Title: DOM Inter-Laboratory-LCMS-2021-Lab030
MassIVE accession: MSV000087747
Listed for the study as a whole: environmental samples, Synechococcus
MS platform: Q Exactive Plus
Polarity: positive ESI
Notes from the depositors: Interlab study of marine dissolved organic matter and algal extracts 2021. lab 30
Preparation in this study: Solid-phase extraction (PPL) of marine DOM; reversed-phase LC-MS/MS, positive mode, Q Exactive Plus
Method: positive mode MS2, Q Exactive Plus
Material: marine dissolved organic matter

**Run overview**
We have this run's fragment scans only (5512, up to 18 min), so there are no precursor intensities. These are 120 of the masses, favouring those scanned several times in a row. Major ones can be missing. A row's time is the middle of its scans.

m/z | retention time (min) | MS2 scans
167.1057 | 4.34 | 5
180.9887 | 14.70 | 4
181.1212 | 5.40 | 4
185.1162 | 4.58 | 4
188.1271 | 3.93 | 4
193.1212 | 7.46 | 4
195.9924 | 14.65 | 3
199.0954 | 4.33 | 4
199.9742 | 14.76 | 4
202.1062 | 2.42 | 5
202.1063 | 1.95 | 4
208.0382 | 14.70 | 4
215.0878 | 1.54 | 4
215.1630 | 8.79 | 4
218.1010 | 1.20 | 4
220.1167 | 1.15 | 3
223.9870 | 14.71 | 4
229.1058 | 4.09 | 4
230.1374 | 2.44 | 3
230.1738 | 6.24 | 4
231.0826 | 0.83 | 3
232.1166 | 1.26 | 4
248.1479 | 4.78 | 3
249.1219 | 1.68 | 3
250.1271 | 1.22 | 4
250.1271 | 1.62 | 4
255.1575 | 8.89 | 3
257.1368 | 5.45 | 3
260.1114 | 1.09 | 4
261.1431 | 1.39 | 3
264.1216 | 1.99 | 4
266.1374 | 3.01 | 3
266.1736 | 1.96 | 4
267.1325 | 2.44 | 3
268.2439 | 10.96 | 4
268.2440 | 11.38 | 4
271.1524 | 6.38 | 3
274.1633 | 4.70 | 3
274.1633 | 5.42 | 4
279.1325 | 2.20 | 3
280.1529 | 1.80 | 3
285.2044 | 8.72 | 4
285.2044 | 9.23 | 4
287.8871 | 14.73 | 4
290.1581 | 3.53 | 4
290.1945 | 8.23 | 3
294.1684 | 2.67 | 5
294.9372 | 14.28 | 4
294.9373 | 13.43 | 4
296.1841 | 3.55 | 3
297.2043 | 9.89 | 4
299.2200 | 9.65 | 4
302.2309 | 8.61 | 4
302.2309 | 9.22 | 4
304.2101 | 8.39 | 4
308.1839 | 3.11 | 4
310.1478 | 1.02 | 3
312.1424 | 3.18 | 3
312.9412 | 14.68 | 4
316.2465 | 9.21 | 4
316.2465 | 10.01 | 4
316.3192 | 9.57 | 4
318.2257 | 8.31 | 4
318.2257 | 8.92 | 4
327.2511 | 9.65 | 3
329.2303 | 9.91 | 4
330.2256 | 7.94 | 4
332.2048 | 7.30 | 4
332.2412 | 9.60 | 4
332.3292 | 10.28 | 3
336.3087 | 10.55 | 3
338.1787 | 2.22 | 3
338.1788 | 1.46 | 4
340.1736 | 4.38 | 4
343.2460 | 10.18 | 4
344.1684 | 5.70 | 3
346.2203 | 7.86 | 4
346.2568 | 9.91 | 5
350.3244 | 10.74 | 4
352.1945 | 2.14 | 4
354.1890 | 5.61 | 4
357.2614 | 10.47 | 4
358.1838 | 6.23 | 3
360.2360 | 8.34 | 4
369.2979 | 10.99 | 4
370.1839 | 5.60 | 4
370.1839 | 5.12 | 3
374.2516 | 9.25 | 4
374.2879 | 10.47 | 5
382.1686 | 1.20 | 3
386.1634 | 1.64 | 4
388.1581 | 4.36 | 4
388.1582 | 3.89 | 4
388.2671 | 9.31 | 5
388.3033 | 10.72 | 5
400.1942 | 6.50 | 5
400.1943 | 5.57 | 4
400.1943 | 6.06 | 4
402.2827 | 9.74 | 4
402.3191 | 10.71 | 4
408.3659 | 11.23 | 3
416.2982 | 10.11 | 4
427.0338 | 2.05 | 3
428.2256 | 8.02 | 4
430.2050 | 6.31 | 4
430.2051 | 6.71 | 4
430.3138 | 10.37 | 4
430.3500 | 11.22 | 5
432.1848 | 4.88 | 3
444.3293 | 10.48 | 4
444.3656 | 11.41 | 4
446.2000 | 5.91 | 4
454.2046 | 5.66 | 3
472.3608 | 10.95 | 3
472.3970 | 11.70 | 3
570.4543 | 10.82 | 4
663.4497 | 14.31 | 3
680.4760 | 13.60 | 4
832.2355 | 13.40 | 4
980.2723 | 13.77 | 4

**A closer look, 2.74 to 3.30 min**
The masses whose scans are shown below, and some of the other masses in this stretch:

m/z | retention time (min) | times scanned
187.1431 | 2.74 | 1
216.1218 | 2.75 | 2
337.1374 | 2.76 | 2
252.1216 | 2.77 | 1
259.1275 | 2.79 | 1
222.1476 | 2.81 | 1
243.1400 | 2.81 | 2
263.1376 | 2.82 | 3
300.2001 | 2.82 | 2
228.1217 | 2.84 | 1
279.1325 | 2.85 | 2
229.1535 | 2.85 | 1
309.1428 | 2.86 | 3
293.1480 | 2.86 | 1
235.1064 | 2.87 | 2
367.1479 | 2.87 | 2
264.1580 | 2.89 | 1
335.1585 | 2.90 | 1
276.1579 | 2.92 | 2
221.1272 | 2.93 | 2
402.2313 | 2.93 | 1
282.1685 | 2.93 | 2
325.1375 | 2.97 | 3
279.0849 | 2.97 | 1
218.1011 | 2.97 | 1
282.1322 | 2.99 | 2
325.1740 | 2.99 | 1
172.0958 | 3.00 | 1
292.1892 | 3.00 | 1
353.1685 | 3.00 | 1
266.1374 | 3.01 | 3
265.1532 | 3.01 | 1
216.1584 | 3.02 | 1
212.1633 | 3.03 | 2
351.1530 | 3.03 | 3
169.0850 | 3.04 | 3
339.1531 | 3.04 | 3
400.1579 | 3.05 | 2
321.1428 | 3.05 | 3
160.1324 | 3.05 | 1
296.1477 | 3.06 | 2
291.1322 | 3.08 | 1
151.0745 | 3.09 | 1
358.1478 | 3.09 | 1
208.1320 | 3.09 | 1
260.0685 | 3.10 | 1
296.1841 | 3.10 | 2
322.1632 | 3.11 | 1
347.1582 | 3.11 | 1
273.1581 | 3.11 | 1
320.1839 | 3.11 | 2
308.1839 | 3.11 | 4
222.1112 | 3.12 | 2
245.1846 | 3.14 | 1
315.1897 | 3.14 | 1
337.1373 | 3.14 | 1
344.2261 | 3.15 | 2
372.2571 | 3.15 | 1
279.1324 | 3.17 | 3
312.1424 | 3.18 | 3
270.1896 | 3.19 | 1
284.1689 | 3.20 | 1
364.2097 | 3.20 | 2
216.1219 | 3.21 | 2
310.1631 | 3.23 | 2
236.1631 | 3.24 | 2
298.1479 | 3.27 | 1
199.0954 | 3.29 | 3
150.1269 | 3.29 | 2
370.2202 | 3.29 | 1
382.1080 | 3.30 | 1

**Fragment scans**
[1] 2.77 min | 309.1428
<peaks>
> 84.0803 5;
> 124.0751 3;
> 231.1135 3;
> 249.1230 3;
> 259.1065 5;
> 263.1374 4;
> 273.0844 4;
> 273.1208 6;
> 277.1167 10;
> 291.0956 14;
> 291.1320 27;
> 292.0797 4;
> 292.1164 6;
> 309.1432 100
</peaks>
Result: Ion formula C15H21N2O5+; adduct and structure open. Estimated probability 1.00.
Peak formulas, by exact mass:
  84.0803: C5H10N+
  124.0751: C7H10NO+
  259.1065: C14H15N2O3+
  263.1374: C14H19N2O3+
  273.1208: C15H17N2O3+
  277.1167: C14H17N2O4+
  291.1320: C15H19N2O4+
  292.1164: C15H18NO5+
  309.1432: C15H21N2O5+ precursor

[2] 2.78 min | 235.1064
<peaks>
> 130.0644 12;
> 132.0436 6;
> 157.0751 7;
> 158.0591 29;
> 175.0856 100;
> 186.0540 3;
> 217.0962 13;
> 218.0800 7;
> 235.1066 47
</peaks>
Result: Ion C12H15N2O3+, likely [M+H]+ of C12H14N2O3; structure open. Estimated probability 0.93.
Peak formulas, by exact mass:
  130.0644: C9H8N+
  132.0436: C8H6NO+
  157.0751: C10H9N2+
  158.0591: C10H8NO+
  175.0856: C10H11N2O+
  217.0962: C12H13N2O2+
  218.0800: C12H12NO3+
  235.1066: C12H15N2O3+ precursor
Chance of each structure for C12H14N2O3 [M+H]+:
  COC(=O)C(N)CC1C(=O)Nc2ccccc21 (in silico): 0.15
  COC(=O)CC1c2ccccc2NC(=O)C1N: 0.05
  COC(=O)C1CC2c3ccccc3NOC2N1: 0.05
  COC(=O)C1CC2(O)c3ccccc3NC2N1: 0.05
  not listed: 0.70

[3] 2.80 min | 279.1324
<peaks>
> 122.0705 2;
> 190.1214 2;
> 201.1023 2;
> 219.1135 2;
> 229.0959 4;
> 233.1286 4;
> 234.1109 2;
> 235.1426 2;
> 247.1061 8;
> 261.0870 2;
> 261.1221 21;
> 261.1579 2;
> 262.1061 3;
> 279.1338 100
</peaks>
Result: Ion formula C14H19N2O4+; adduct and structure open. Estimated probability 0.95.
Peak formulas, by exact mass:
  190.1214: C12H16NO+
  229.0959: C13H13N2O2+
  234.1109: C13H16NO3+
  235.1426: C13H19N2O2+
  247.1061: C13H15N2O3+
  261.1221: C14H17N2O3+
  262.1061: C14H16NO4+
  279.1338: C14H19N2O4+ precursor

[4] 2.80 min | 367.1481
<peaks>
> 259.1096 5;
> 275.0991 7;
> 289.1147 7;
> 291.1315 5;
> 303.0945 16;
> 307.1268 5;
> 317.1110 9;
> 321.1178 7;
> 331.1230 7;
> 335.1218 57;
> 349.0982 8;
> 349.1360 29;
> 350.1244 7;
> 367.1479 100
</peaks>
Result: Ion formula C17H23N2O7+; adduct and structure open. This ion alone may not settle the call. Estimated probability 0.92.
Peak formulas, by exact mass:
  275.0991: C11H17NO7+•
  289.1147: C12H19NO7+•
  291.1315: C15H19N2O4+
  307.1268: C15H19N2O5+
  317.1110: C16H17N2O5+
  321.1178: C16H19NO6+•
  335.1218: C16H19N2O6+
  367.1479: C17H23N2O7+ precursor

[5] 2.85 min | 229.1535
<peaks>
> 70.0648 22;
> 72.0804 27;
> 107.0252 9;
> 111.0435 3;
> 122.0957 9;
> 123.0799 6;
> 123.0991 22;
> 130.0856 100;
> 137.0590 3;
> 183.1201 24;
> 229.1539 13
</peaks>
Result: Ion C11H21N2O3+, likely [M+H]+ of C11H20N2O3; structure open. Estimated probability 0.93. Class: Carboxylic acids and derivatives.
Peak formulas, by exact mass:
  70.0648: C4H8N+
  72.0804: C4H10N+
  122.0957: C8H12N+
  123.0799: C8H11O+
  130.0856: C6H12NO2+
  229.1539: C11H21N2O3+ precursor

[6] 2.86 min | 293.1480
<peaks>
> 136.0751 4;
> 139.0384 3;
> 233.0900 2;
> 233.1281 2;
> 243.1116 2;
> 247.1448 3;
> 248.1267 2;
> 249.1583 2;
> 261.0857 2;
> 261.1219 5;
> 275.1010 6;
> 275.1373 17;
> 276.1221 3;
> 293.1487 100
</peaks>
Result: Ion formula C15H21N2O4+; adduct and structure open. Possibly formed in the source. Estimated probability 0.97.
Peak formulas, by exact mass:
  136.0751: C8H10NO+
  139.0384: C7H7O3+
  233.0900: C12H13N2O3+
  243.1116: C14H15N2O2+
  248.1267: C14H18NO3+
  249.1583: C14H21N2O2+
  261.1219: C14H17N2O3+
  275.1373: C15H19N2O3+
  276.1221: C15H18NO4+
  293.1487: C15H21N2O4+ precursor

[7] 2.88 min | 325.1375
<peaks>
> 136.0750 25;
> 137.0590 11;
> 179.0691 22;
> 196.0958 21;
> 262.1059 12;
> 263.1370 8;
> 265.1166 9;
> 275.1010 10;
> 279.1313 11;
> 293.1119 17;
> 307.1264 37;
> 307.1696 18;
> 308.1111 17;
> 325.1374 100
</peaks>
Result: Ion C15H21N2O6+, likely [M+H]+ of C15H20N2O6; structure open. Estimated probability 0.91. Class: Carboxylic acids and derivatives.
Peak formulas, by exact mass:
  136.0750: C8H10NO+
  137.0590: C8H9O2+
  179.0691: C10H11O3+
  196.0958: C10H14NO3+
  262.1059: C14H16NO4+
  263.1370: C14H19N2O3+
  265.1166: C13H17N2O4+
  275.1010: C14H15N2O4+
  279.1313: C14H19N2O4+
  293.1119: C14H17N2O5+
  307.1264: C15H19N2O5+
  308.1111: C15H18NO6+
  325.1374: C15H21N2O6+ precursor
Chance of each structure for C15H20N2O6 [M+H]+:
  COC(=O)C(Cc1ccc(O)cc1)NC(=O)CCC(N)C(=O)O (in silico): 0.19
  not listed: 0.81

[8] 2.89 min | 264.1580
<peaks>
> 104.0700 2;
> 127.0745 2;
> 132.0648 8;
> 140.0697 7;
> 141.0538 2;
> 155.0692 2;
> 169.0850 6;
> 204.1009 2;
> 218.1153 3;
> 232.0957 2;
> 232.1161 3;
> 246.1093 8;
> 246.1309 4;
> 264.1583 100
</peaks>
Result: Ion formula C15H22NO3+; adduct and structure open. Estimated probability 0.91.
Peak formulas, by exact mass:
  104.0700: C4H10NO2+
  127.0745: C7H11O2+
  132.0648: C5H10NO3+
  140.0697: C7H10NO2+
  141.0538: C7H9O3+
  155.0692: C8H11O3+
  169.0850: C9H13O3+
  204.1009: C12H14NO2+
  218.1153: C13H16NO2+
  264.1583: C15H22NO3+ precursor

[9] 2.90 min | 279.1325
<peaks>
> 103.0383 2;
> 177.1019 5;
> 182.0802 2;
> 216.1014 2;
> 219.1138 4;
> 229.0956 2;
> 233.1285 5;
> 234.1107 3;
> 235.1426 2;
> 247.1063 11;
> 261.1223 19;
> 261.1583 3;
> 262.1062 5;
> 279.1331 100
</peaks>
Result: Tentative composition C14H19N2O4+. Estimated probability 0.86.
Peak formulas, by exact mass:
  103.0383: C4H7O3+
  177.1019: C10H13N2O+
  182.0802: C9H12NO3+
  216.1014: C13H14NO2+
  229.0956: C13H13N2O2+
  234.1107: C13H16NO3+
  235.1426: C13H19N2O2+
  247.1063: C13H15N2O3+
  261.1223: C14H17N2O3+
  262.1062: C14H16NO4+
  279.1331: C14H19N2O4+ precursor

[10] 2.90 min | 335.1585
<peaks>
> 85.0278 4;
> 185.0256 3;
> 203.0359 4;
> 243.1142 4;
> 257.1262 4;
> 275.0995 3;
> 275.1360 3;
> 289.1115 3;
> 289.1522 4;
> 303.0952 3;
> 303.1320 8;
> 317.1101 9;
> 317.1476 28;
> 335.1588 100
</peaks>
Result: Tentative composition C17H23N2O5+. Estimated probability 0.88.
Peak formulas, by exact mass:
  85.0278: C4H5O2+
  257.1262: C15H17N2O2+
  289.1522: C16H21N2O3+
  303.1320: C16H19N2O4+
  317.1476: C17H21N2O4+
  335.1588: C17H23N2O5+ precursor

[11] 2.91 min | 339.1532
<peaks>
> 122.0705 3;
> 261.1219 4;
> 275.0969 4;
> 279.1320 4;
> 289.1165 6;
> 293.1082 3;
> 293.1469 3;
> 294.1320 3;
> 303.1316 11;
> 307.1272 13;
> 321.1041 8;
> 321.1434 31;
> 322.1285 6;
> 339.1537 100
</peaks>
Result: Ion formula C16H23N2O6+; adduct and structure open. Estimated probability 0.94.
Peak formulas, by exact mass:
  261.1219: C14H17N2O3+
  279.1320: C14H19N2O4+
  289.1165: C15H17N2O4+
  293.1469: C15H21N2O4+
  294.1320: C15H20NO5+
  303.1316: C16H19N2O4+
  307.1272: C15H19N2O5+
  321.1434: C16H21N2O5+
  339.1537: C16H23N2O6+ precursor
Chance of each structure for C16H22N2O6 [M+H]+:
  Pyriferine b, C=C1CCC(OC)C(=O)C1=C(O)C1(C)NC(=O)CCC(N)C(=O)O1: 0.13
  not listed: 0.87

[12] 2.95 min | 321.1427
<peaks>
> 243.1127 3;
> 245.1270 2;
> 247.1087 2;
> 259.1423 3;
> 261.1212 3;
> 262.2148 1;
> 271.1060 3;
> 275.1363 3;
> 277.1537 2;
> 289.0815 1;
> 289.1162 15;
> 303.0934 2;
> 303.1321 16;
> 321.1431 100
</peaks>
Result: Ion formula C16H21N2O5+; adduct and structure open. Estimated probability 1.00.
Peak formulas, by exact mass:
  245.1270: C14H17N2O2+
  259.1423: C15H19N2O2+
  261.1212: C14H17N2O3+
  271.1060: C15H15N2O3+
  277.1537: C15H21N2O3+
  289.1162: C15H17N2O4+
  303.1321: C16H19N2O4+
  321.1431: C16H21N2O5+ precursor

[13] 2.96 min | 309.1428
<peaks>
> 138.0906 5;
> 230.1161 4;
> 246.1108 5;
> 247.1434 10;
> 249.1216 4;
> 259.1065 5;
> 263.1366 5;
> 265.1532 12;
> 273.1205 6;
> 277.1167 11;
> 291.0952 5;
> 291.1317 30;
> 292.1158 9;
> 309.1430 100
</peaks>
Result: Ion formula C15H21N2O5+; adduct and structure open. Estimated probability 1.00.
Peak formulas, by exact mass:
  138.0906: C8H12NO+
  230.1161: C14H16NO2+
  246.1108: C14H16NO3+
  247.1434: C14H19N2O2+
  249.1216: C13H17N2O3+
  259.1065: C14H15N2O3+
  263.1366: C14H19N2O3+
  265.1532: C14H21N2O3+
  277.1167: C14H17N2O4+
  291.1317: C15H19N2O4+
  292.1158: C15H18NO5+
  309.1430: C15H21N2O5+ precursor

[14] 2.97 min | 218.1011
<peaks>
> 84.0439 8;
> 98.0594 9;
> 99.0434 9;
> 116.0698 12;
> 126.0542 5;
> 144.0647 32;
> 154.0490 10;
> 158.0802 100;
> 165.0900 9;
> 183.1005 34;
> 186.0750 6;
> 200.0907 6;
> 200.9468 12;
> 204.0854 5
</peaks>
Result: Ion formula C9H16NO5+; adduct and structure open. Estimated probability 1.00. Class: Carboxylic acids and derivatives.
Peak formulas, by exact mass:
  84.0439: C4H6NO+
  98.0594: C5H8NO+
  99.0434: C5H7O2+
  116.0698: C5H10NO2+
  126.0542: C6H8NO2+
  144.0647: C6H10NO3+
  154.0490: C7H8NO3+
  158.0802: C7H12NO3+
  186.0750: C8H12NO4+
  200.0907: C9H14NO4+
  204.0854: C8H14NO5+

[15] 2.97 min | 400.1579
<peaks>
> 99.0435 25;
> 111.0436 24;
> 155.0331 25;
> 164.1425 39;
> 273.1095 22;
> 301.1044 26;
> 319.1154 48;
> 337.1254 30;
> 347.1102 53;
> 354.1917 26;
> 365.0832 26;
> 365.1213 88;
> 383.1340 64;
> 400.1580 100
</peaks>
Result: Ion formula C18H26NO9+; adduct and structure open. Estimated probability 1.00.
Peak formulas, by exact mass:
  99.0435: C5H7O2+
  111.0436: C6H7O2+
  155.0331: C7H7O4+
  164.1425: C11H18N+
  301.1044: C17H17O5+
  319.1154: C17H19O6+
  337.1254: C17H21O7+
  347.1102: C18H19O7+
  365.1213: C18H21O8+
  400.1580: C18H26NO9+ precursor

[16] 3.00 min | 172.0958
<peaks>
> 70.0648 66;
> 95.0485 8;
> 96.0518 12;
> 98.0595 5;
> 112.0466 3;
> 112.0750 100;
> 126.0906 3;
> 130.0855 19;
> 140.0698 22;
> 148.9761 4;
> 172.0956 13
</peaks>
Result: Ion formula C8H14NO3+; adduct and structure open. Estimated probability 1.00.
Peak formulas, by exact mass:
  70.0648: C4H8N+
  95.0485: C6H7O+
  98.0595: C5H8NO+
  112.0750: C6H10NO+
  130.0855: C6H12NO2+
  140.0698: C7H10NO2+
  172.0956: C8H14NO3+ precursor

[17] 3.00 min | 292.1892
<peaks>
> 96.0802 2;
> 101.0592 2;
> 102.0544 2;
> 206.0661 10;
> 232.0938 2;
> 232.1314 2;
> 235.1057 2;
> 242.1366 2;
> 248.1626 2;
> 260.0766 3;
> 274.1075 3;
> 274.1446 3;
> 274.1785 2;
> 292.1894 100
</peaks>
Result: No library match. Formula: undetermined. Precursor loses H2O to 274.1785. Low-mass fragments fit 102.0544 C4H8NO2+, 101.0592 C5H9O2+, 96.0802 C6H10N+.

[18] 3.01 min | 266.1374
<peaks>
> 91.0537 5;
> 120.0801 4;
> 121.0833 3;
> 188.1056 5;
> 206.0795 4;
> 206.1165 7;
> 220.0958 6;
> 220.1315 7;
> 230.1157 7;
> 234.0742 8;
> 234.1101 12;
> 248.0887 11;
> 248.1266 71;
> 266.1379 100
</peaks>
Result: Ion formula C14H20NO4+; adduct and structure open. Estimated probability 1.00.
Peak formulas, by exact mass:
  91.0537: C7H7+
  120.0801: C8H10N+
  188.1056: C12H14NO+
  206.0795: C11H12NO3+
  206.1165: C12H16NO2+
  220.0958: C12H14NO3+
  220.1315: C13H18NO2+
  230.1157: C14H16NO2+
  248.1266: C14H18NO3+
  266.1379: C14H20NO4+ precursor

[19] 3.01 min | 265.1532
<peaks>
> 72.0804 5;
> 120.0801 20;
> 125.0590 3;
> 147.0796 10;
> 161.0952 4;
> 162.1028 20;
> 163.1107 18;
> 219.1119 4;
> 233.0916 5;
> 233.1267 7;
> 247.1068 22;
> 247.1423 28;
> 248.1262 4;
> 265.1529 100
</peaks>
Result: Ion C14H21N2O3+, likely [M+H]+ of C14H20N2O3; structure open. Estimated probability 0.91. Class: Carboxylic acids and derivatives.
Peak formulas, by exact mass:
  72.0804: C4H10N+
  120.0801: C8H10N+
  125.0590: C7H9O2+
  147.0796: C10H11O+
  161.0952: C11H13O+
  162.1028: C11H14O+•
  163.1107: C11H15O+
  219.1119: C12H15N2O2+
  233.1267: C13H17N2O2+
  247.1423: C14H19N2O2+
  248.1262: C14H18NO3+
  265.1529: C14H21N2O3+ precursor

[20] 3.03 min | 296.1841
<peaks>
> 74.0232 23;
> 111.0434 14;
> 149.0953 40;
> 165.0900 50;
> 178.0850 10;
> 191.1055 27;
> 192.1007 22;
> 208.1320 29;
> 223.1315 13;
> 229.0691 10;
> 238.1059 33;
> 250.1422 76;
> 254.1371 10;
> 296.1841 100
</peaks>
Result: Ion formula C16H26NO4+; adduct and structure open. Estimated probability 0.99.
Peak formulas, by exact mass:
  74.0232: C2H4NO2+
  111.0434: C6H7O2+
  149.0953: C10H13O+
  165.0900: C10H13O2+
  178.0850: C10H12NO2+
  191.1055: C12H15O2+
  192.1007: C11H14NO2+
  208.1320: C12H18NO2+
  223.1315: C13H19O3+
  238.1059: C12H16NO4+
  250.1422: C14H20NO3+
  254.1371: C13H20NO4+
  296.1841: C16H26NO4+ precursor

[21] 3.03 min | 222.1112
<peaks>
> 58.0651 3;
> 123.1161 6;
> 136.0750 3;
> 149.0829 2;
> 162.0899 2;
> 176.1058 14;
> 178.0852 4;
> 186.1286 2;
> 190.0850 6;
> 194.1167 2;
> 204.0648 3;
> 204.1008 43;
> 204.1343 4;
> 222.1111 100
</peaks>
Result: Ion C12H16NO3+, likely [M+H]+ of C12H15NO3; structure open. Estimated probability 0.78.
Peak formulas, by exact mass:
  58.0651: C3H8N+
  123.1161: C9H15+
  136.0750: C8H10NO+
  162.0899: C10H12NO+
  176.1058: C11H14NO+
  178.0852: C10H12NO2+
  190.0850: C11H12NO2+
  194.1167: C11H16NO2+
  204.1008: C12H14NO2+
  222.1111: C12H16NO3+ precursor

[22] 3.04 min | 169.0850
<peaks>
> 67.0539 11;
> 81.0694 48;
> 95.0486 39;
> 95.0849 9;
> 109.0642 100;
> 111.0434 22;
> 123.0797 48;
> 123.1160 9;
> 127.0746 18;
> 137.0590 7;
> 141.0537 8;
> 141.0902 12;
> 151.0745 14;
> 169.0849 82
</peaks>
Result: Ion formula C9H13O3+; adduct and structure open. Estimated probability 1.00.
Peak formulas, by exact mass:
  67.0539: C5H7+
  81.0694: C6H9+
  95.0486: C6H7O+
  95.0849: C7H11+
  109.0642: C7H9O+
  111.0434: C6H7O2+
  123.0797: C8H11O+
  127.0746: C7H11O2+
  137.0590: C8H9O2+
  141.0537: C7H9O3+
  141.0902: C8H13O2+
  151.0745: C9H11O2+
  169.0849: C9H13O3+ precursor

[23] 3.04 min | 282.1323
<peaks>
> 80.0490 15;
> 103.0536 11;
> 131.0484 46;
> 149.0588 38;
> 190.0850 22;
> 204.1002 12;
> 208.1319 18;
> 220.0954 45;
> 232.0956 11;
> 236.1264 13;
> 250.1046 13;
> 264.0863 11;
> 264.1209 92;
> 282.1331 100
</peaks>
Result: Ion C14H20NO5+, likely [M+H]+ of C14H19NO5; structure open. Estimated probability 0.97.
Peak formulas, by exact mass:
  80.0490: C5H6N+
  103.0536: C8H7+
  131.0484: C9H7O+
  149.0588: C9H9O2+
  190.0850: C11H12NO2+
  204.1002: C12H14NO2+
  208.1319: C12H18NO2+
  220.0954: C12H14NO3+
  232.0956: C13H14NO3+
  236.1264: C13H18NO3+
  264.1209: C14H18NO4+
  282.1331: C14H20NO5+ precursor

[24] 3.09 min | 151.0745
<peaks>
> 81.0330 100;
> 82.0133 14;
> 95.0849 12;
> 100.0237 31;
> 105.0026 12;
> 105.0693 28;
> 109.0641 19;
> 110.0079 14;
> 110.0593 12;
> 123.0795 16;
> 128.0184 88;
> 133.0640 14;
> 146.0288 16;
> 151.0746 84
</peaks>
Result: Ion formula C9H11O2+; adduct and structure open.

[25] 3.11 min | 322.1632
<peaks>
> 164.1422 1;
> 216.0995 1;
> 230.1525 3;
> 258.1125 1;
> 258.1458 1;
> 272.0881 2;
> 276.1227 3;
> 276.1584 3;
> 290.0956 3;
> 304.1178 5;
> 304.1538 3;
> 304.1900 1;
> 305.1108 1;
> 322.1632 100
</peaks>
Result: Ion C17H24NO5+, likely [M+H]+ of C17H23NO5; structure open.

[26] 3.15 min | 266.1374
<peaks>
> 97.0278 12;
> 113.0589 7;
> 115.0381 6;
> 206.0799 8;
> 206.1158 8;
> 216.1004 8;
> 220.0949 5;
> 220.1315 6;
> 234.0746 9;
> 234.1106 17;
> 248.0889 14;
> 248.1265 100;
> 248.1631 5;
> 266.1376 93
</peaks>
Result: Ion formula C14H20NO4+; adduct and structure open. Estimated probability 1.00.
Peak formulas, by exact mass:
  97.0278: C5H5O2+
  113.0589: C6H9O2+
  115.0381: C5H7O3+
  206.0799: C11H12NO3+
  206.1158: C12H16NO2+
  216.1004: C13H14NO2+
  220.0949: C12H14NO3+
  220.1315: C13H18NO2+
  234.1106: C13H16NO3+
  248.1265: C14H18NO3+
  266.1376: C14H20NO4+ precursor

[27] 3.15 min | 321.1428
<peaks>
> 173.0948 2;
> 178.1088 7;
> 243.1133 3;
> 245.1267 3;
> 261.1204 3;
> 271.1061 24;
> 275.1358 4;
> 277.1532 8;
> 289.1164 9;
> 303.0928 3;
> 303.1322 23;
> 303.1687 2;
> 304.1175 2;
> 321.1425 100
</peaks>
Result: Ion C16H21N2O5+, likely [M+H]+ of C16H20N2O5; structure open. Estimated probability 0.79.
Peak formulas, by exact mass:
  173.0948: C12H13O+
  178.1088: C10H14N2O+•
  245.1267: C14H17N2O2+
  271.1061: C15H15N2O3+
  277.1532: C15H21N2O3+
  289.1164: C15H17N2O4+
  303.1322: C16H19N2O4+
  321.1425: C16H21N2O5+ precursor

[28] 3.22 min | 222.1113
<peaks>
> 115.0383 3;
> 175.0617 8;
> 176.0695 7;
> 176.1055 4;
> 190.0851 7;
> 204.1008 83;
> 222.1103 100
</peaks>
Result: Ion formula C12H16NO3+; adduct and structure open. Estimated probability 1.00.
Peak formulas, by exact mass:
  115.0383: C5H7O3+
  176.0695: C10H10NO2+
  176.1055: C11H14NO+
  190.0851: C11H12NO2+
  204.1008: C12H14NO2+
  222.1103: C12H16NO3+ precursor

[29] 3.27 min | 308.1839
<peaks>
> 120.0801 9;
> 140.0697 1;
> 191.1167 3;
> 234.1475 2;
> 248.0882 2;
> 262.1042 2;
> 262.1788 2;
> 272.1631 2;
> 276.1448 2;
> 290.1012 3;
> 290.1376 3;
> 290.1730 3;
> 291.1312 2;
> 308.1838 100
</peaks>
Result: Ion formula C17H26NO4+; adduct and structure open. Estimated probability 0.90.
Peak formulas, by exact mass:
  120.0801: C8H10N+
  140.0697: C7H10NO2+
  234.1475: C14H20NO2+
  262.1788: C16H24NO2+
  272.1631: C17H22NO2+
  290.1730: C17H24NO3+
  308.1838: C17H26NO4+ precursor
Chance of each structure for C17H25NO4 [M+H]+:
  CC(C)CC(CC(=O)C(O)C(N)Cc1ccccc1)C(=O)O: 0.29
  not listed: 0.71

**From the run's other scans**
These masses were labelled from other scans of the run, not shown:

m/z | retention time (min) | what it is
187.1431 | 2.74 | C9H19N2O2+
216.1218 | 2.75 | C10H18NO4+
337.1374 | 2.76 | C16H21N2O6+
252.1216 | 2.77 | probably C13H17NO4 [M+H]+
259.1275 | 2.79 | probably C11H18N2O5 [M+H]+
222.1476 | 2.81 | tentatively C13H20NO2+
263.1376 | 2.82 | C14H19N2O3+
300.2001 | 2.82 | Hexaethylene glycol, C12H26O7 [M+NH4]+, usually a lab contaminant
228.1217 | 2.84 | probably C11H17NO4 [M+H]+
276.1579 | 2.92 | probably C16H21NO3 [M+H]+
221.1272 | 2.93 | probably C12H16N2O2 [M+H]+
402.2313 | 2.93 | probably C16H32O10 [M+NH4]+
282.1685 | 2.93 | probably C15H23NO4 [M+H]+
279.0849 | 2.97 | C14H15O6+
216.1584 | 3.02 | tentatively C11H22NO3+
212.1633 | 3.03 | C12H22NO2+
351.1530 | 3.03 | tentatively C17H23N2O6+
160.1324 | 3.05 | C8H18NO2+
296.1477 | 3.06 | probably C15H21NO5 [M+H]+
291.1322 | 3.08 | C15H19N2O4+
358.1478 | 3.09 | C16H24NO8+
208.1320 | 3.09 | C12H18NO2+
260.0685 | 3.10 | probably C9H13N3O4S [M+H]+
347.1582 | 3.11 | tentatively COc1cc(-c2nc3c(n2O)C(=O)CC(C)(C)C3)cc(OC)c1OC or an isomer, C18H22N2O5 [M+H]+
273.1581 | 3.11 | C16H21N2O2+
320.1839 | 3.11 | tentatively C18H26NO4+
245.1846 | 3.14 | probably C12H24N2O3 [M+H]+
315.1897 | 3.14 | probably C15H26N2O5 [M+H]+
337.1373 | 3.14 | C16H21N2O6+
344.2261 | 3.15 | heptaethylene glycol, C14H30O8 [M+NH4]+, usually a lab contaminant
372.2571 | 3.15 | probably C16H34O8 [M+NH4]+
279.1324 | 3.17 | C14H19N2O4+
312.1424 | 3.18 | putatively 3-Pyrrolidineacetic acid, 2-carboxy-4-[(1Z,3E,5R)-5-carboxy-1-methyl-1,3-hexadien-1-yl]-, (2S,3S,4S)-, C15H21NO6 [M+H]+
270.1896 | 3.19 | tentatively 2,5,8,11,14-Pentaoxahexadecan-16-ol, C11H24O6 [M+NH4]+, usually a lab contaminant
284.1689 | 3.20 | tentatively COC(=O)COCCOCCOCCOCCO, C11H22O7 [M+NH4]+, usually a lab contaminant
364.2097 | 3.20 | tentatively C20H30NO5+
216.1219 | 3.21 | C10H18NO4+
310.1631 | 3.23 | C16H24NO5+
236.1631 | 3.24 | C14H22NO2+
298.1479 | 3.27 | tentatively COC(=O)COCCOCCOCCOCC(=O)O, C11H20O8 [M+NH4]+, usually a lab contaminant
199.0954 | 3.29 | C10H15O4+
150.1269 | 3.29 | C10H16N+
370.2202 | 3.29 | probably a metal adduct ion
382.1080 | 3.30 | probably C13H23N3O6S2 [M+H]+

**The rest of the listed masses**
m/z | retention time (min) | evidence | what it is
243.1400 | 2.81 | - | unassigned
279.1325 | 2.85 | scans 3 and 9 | C14H19N2O4+
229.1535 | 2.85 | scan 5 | probably C11H20N2O3 [M+H]+
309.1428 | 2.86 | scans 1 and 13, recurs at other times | C15H21N2O5+ (perhaps background, or a peak's tail)
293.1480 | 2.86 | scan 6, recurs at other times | C15H21N2O4+ (perhaps background, or a peak's tail)
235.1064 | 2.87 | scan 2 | probably C12H14N2O3 [M+H]+
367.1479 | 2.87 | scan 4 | probably C17H23N2O7+
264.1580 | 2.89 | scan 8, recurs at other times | C15H22NO3+ (perhaps background, or a peak's tail)
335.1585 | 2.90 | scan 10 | tentatively C17H23N2O5+
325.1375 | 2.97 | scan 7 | probably C15H20N2O6 [M+H]+
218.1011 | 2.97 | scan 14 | C9H16NO5+
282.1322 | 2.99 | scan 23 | probably C14H19NO5 [M+H]+
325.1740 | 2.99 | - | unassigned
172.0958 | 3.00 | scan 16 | C8H14NO3+
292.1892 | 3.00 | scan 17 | unassigned
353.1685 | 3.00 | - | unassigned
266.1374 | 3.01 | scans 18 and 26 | C14H20NO4+
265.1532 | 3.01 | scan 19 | probably C14H20N2O3 [M+H]+
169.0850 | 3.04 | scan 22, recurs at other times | C9H13O3+ (perhaps background, or a peak's tail)
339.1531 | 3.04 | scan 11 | C16H23N2O6+
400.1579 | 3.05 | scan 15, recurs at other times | C18H26NO9+ (perhaps background, or a peak's tail)
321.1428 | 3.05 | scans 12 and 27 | probably C16H20N2O5 [M+H]+
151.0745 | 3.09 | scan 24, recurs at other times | probably C9H11O2+ (perhaps background, or a peak's tail)
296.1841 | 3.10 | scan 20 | C16H26NO4+
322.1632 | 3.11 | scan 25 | probably C17H23NO5 [M+H]+
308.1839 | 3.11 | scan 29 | C17H26NO4+
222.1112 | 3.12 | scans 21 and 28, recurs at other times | probably C12H15NO3 [M+H]+ (perhaps background, or a peak's tail)